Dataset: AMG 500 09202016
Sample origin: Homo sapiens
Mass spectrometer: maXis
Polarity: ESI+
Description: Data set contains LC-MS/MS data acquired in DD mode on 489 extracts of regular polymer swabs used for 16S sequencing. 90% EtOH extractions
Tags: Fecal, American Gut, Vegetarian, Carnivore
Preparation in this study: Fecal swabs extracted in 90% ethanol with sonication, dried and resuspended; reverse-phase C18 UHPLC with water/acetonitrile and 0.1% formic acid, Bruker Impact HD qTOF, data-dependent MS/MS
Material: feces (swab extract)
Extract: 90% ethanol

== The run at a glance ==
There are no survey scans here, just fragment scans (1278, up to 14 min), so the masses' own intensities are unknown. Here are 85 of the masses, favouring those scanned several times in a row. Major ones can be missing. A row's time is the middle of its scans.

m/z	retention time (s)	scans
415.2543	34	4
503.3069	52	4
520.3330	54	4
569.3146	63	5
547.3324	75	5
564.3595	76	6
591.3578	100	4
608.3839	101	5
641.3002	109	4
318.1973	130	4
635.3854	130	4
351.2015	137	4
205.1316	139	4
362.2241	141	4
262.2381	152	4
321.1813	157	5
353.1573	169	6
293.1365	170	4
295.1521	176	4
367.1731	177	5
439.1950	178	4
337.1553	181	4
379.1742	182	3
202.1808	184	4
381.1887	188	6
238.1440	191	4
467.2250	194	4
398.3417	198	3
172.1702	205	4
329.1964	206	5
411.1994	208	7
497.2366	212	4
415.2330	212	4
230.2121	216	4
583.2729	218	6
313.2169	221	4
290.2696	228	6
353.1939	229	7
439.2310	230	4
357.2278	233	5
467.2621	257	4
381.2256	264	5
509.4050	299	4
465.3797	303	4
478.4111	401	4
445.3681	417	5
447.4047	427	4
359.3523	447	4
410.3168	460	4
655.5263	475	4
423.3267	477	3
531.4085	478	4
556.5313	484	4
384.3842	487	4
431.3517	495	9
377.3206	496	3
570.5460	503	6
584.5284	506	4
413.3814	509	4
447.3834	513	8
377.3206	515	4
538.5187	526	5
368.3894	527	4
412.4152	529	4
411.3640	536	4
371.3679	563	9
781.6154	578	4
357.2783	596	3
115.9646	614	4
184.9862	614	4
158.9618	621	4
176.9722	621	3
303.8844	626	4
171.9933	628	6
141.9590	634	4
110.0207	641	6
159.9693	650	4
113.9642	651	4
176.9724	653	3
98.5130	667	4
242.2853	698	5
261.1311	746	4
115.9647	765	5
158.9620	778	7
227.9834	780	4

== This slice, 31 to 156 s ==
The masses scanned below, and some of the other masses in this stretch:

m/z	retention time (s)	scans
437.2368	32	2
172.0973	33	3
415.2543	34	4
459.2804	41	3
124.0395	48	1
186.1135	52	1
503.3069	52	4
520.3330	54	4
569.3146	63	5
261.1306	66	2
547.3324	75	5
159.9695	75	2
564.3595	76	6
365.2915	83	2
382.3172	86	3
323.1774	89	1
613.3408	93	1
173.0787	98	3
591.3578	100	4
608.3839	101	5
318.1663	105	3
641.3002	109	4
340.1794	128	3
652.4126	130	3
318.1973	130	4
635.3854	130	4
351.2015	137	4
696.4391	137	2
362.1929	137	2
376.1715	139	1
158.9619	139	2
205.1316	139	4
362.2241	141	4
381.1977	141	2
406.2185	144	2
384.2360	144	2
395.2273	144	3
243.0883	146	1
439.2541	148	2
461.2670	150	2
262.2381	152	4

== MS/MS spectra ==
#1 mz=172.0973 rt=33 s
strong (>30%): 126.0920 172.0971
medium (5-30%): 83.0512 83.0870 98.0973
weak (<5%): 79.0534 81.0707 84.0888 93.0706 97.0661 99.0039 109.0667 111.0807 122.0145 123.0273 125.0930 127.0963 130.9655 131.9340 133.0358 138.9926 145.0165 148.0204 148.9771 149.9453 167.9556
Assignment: C8H14NO3+; most likely C8H13NO3 as [M+H]+. No structure assigned. Confidence 0.90. Likely class: Carboxylic acids and derivatives. This scan alone may not settle the call.
Peaks: 172.0971 C8H14NO3+ (precursor); 126.0920 C7H12NO+; 98.0973 C6H12N+; 81.0707 C6H9+

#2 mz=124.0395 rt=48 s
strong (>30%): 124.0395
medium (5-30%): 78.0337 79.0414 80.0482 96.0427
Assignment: [M+H]+ of C6H5NO2, probably nicotinic acid, O=C(O)c1cccnc1. Confidence 0.89. Likely class: Pyridines and derivatives.
Structure candidates for C6H5NO2 [M+H]+, most likely first: nicotinic acid, O=C(O)c1cccnc1, p=89%; other, p=11%
Peaks: 124.0395 C6H6NO2+ (precursor); 79.0414 C5H5N+•; 78.0337 C5H4N+

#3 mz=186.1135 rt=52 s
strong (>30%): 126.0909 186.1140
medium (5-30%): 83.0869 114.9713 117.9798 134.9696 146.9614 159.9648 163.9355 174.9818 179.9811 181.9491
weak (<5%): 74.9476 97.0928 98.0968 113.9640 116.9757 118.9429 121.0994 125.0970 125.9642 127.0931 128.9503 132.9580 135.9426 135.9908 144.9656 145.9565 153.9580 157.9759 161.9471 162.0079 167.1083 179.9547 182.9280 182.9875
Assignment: Ion formula probably C9H16NO3+. This spectrum alone may not be enough to confirm it. Confidence 0.77.
Peaks: 186.1140 C9H16NO3+ (precursor); 126.0909 C7H12NO+

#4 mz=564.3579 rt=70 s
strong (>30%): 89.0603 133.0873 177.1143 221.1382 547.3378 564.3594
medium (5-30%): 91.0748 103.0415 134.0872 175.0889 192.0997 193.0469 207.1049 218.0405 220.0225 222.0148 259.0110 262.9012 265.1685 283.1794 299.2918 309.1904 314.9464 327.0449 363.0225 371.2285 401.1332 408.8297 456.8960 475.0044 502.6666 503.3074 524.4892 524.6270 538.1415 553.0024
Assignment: Composition C24H54NO13+; not identified further. Confidence 0.97. Likely class: Organooxygen compounds.
Peaks: 564.3594 C24H54NO13+ (precursor); 503.3074 C22H47O12+; 371.2285 C16H35O9+; 309.1904 C14H29O7+; 283.1794 C15H25NO4+•; 265.1685 C15H23NO3+•; 221.1382 C10H21O5+; 220.0225 C7H8O8+•; 207.1049 C15H13N+•; 177.1143 C11H15NO+•; 133.0873 C6H13O3+; 91.0748 C4H11O2+; 89.0603 C4H9O2+

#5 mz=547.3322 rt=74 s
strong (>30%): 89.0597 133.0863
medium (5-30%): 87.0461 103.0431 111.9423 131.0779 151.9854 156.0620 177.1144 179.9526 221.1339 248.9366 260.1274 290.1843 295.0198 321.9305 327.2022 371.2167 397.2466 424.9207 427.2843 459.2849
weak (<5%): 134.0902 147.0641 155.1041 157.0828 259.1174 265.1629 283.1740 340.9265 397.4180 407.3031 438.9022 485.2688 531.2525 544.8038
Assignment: [M+H]+ of C24H50O13, probably dodecaethylene glycol, OCCOCCOCCOCCOCCOCCOCCOCCOCCOCCOCCOCCO. Confidence 0.83. Likely class: Organooxygen compounds.
Structure candidates for C24H50O13 [M+H]+, most likely first: dodecaethylene glycol, OCCOCCOCCOCCOCCOCCOCCOCCOCCOCCOCCOCCO, p=83%; OCCOCCOCCOCCOCCOCCCCOCCOCCOCCOCCOCCOO, p=4%; other, p=13%
Peaks: 397.2466 C18H37O9+ (piece *CCOCCOCCOCCOCCOCCOCCOCCOCCO); 327.2022 C14H31O8+ (piece *OCCOCCOCCOCCOCCOCCOCCO); 283.1740 C12H27O7+ (piece *OCCOCCOCCOCCOCCOCCO); 259.1174 C12H19O6+; 221.1339 C17H17+; 133.0863 C6H13O3+ (piece *CCOCCOCCO); 89.0597 C4H9O2+ (piece *CCOCCO)

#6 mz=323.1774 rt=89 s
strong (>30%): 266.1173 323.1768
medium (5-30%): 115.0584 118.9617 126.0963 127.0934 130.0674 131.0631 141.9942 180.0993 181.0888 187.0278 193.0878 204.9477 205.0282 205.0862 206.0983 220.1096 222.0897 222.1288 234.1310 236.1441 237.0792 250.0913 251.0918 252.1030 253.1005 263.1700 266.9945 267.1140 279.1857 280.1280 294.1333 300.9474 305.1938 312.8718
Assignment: [M+H]+ of C20H22N2O2; a weak lead is Apovincaminic acid, CCC12C=C(C(=O)O)n3c4c(c5ccccc53)CCN(CCC1)C42 or something close to it.

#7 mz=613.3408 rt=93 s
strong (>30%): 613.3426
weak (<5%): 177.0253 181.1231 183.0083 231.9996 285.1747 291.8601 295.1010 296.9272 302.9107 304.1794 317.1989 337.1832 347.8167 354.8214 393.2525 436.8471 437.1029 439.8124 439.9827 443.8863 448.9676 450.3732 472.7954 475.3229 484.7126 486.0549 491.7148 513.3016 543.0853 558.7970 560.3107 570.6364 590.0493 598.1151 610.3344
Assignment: Ion formula probably C26H54NaO14+. This ion alone may not settle the call.

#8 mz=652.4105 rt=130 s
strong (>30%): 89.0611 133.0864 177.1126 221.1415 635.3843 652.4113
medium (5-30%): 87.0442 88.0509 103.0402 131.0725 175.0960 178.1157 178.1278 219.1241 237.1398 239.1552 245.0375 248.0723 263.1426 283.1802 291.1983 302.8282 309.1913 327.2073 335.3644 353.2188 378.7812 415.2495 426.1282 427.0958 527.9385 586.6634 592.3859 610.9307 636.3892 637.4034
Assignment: Composition C28H62NO15+; not identified further. Confidence 1.00. Likely class: Organooxygen compounds.
Peaks: 652.4113 C28H62NO15+ (precursor); 635.3843 C28H59O15+; 353.2188 C16H33O8+; 309.1913 C14H29O7+; 263.1426 C19H19O+; 248.0723 C16H10NO2+; 221.1415 C13H19NO2+•; 219.1241 C10H19O5+; 177.1126 C8H17O4+; 175.0960 C8H15O4+; 133.0864 C6H13O3+; 103.0402 C4H7O3+; 87.0442 C4H7O2+

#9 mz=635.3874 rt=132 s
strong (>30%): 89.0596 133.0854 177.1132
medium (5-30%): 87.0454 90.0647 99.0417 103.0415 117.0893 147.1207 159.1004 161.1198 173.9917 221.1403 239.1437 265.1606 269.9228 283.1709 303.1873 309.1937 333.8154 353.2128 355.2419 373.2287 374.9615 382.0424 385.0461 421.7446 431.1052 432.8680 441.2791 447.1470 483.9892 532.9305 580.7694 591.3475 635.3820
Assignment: [M+H]+ of C28H58O15, probably HO-PEG14-OH, OCCOCCOCCOCCOCCOCCOCCOCCOCCOCCOCCOCCOCCOCCO. Confidence 0.83. Likely class: Organooxygen compounds.
Structure candidates for C28H58O15 [M+H]+, most likely first: HO-PEG14-OH, OCCOCCOCCOCCOCCOCCOCCOCCOCCOCCOCCOCCOCCOCCO, p=83%; other, p=17%
Peaks: 635.3820 C28H59O15+ (precursor); 309.1937 C14H29O7+ (piece *CCOCCOCCOCCOCCOCCOCCO); 283.1709 C19H23O2+; 265.1606 C19H21O+; 239.1437 C17H19O+; 221.1403 C10H21O5+ (piece *CCOCCOCCOCCOCCO); 177.1132 C8H17O4+ (piece *CCOCCOCCOCCO); 133.0854 C6H13O3+ (piece *CCOCCOCCO); 89.0596 C4H9O2+ (piece *CCOCCO); 87.0454 C4H7O2+

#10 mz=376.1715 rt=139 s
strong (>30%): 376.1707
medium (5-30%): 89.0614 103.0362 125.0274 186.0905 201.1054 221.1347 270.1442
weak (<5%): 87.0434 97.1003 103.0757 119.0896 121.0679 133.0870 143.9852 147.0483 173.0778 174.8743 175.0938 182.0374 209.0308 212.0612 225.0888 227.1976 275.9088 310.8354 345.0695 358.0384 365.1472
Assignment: Low-mass fragments fit 133.0870 C6H13O3+, 87.0434 C4H7O2+. Often a marker: 133.0870 (polyethylene glycol unit); isomers are possible.

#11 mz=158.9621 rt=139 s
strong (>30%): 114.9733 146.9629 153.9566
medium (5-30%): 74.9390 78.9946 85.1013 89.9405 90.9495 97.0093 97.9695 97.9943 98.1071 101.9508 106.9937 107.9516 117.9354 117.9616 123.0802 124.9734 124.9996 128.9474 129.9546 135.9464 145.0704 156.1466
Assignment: Reads as salt cluster ion. Confidence 0.80.

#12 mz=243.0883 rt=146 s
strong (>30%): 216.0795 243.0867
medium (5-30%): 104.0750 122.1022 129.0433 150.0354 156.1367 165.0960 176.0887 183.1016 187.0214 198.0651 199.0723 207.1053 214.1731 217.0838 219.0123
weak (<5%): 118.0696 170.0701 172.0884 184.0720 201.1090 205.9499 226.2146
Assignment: Composition C12H11N4O2+; not identified further. This scan alone may not settle the call.

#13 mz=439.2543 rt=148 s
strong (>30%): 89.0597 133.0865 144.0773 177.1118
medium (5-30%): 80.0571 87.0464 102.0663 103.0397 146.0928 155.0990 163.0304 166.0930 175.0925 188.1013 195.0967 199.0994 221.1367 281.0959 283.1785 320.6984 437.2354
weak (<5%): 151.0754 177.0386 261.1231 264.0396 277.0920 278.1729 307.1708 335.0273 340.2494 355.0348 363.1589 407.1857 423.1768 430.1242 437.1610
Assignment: Low-mass fragments fit 103.0397 C4H7O3+, 89.0597 C4H9O2+. Often a marker: 89.0597 (polyethylene glycol unit); isomers are possible.

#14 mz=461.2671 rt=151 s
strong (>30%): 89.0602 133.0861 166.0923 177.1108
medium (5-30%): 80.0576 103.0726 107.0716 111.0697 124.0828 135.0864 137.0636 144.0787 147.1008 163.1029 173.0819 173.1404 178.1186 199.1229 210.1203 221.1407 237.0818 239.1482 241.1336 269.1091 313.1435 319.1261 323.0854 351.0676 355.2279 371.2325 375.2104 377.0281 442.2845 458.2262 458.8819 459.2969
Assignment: Low-mass fragments fit 107.0716 C4H11O3+, 89.0602 C4H9O2+. Often a marker: 89.0602 (polyethylene glycol unit); isomers are possible.

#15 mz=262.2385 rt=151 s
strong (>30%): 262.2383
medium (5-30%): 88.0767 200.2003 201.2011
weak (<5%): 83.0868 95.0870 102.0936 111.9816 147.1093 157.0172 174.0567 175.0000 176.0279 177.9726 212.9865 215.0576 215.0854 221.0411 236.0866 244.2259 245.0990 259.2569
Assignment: Ion formula probably C14H32NO3+.

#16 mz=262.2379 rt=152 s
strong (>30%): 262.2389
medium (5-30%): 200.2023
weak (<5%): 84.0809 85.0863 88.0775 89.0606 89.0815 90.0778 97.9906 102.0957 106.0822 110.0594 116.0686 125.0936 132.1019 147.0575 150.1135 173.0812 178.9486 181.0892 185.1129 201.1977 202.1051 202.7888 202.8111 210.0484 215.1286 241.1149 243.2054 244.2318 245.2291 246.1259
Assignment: C14H32NO3+; most likely C14H31NO3 as [M+H]+. No structure assigned. Confidence 0.83.
Structure candidates for C14H31NO3 [M+H]+, most likely first: 2-[2-(2-hydroxyethoxy)ethyl-octylamino]ethanol, CCCCCCCCN(CCO)CCOCCO, p=14%; other, p=86%
Peaks: 262.2389 C14H32NO3+ (precursor); 200.2023 C12H26NO+; 150.1135 C6H16NO3+; 132.1019 C6H14NO2+; 84.0809 C5H10N+

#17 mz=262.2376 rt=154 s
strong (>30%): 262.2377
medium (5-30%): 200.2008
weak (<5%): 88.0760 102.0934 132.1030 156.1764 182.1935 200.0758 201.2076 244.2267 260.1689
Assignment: Tentatively 2-[2-(2-hydroxyethoxy)ethyl-octylamino]ethanol, CCCCCCCCN(CCO)CCOCCO (C14H31NO3, [M+H]+). Confidence 0.69. Likely class: Organonitrogen compounds.
Structure candidates for C14H31NO3 [M+H]+, most likely first: 2-[2-(2-hydroxyethoxy)ethyl-octylamino]ethanol, CCCCCCCCN(CCO)CCOCCO, p=69%; other, p=31%
Peaks: 262.2377 C14H32NO3+ (precursor); 244.2267 C14H30NO2+; 200.2008 C12H26NO+; 132.1030 C6H14NO2+; 88.0760 C4H10NO+

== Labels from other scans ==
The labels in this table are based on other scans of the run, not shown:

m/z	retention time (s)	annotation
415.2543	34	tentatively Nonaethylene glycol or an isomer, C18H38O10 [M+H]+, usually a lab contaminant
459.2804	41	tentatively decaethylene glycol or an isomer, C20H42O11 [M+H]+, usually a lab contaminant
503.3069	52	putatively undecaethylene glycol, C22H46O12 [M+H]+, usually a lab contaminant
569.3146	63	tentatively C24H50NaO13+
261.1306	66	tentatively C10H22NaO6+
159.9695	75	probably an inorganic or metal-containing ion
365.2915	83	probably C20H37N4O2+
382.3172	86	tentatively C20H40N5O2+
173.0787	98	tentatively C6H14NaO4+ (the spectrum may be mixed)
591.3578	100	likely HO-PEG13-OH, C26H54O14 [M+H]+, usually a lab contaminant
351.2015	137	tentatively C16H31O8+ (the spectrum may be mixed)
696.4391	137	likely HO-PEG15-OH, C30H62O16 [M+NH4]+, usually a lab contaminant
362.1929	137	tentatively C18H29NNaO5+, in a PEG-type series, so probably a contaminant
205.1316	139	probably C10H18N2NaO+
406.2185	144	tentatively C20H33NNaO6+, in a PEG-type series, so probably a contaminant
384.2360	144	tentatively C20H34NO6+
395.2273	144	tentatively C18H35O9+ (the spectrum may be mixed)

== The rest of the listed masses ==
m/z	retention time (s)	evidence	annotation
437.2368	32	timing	probably [M+Na]+ of the molecule that gives 415.2543 (tentatively Nonaethylene glycol or an isomer), usually a lab contaminant
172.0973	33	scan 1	probably C8H13NO3 [M+H]+
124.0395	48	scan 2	likely nicotinic acid, C6H5NO2 [M+H]+
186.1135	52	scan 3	tentatively C9H16NO3+
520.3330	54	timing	probably [M+NH4]+ of the molecule that gives 503.3069 (putatively undecaethylene glycol), usually a lab contaminant
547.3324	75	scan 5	likely dodecaethylene glycol, C24H50O13 [M+H]+, usually a lab contaminant
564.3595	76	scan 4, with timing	probably [M+NH4]+ of the molecule that gives 547.3324 (likely dodecaethylene glycol), usually a lab contaminant
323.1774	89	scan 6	tentatively Apovincaminic acid or an isomer, C20H22N2O2 [M+H]+
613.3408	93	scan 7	tentatively C26H54NaO14+
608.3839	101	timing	probably [M+NH4]+ of the molecule that gives 591.3578 (likely HO-PEG13-OH), usually a lab contaminant
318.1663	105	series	probably an ethoxylated polymer, in a series with steps of C2H4O
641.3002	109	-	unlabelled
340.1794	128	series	probably an ethoxylated polymer, in a series with steps of C2H4O
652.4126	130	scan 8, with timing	probably [M+NH4]+ of the molecule that gives 635.3854 (likely HO-PEG14-OH), usually a lab contaminant
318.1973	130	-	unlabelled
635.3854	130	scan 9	likely HO-PEG14-OH, C28H58O15 [M+H]+, usually a lab contaminant
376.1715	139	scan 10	unlabelled
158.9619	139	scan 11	probably a salt cluster ion
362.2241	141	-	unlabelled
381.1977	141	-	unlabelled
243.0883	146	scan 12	probably C12H11N4O2+
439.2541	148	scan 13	unlabelled
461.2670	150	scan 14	unlabelled
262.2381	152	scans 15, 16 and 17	tentatively 2-[2-(2-hydroxyethoxy)ethyl-octylamino]ethanol, C14H31NO3 [M+H]+, usually a lab contaminant

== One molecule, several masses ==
- At 34 s, 2 masses probably come from one molecule, tentatively Nonaethylene glycol or an isomer (C18H38O10), usually a lab contaminant: 415.2543 [M+H]+ and 437.2368 [M+Na]+.
- At 52 s, 2 masses probably come from one molecule, putatively undecaethylene glycol (C22H46O12), usually a lab contaminant: 503.3069 [M+H]+ and 520.3330 [M+NH4]+.
- At 75 s, 2 masses probably come from one molecule, likely dodecaethylene glycol (C24H50O13), usually a lab contaminant: 547.3324 [M+H]+ and 564.3595 [M+NH4]+.
- At 100 s, 2 masses probably come from one molecule, likely HO-PEG13-OH (C26H54O14), usually a lab contaminant: 591.3578 [M+H]+ and 608.3839 [M+NH4]+.
- At 130 s, 2 masses probably come from one molecule, likely HO-PEG14-OH (C28H58O15), usually a lab contaminant: 635.3854 [M+H]+ and 652.4126 [M+NH4]+.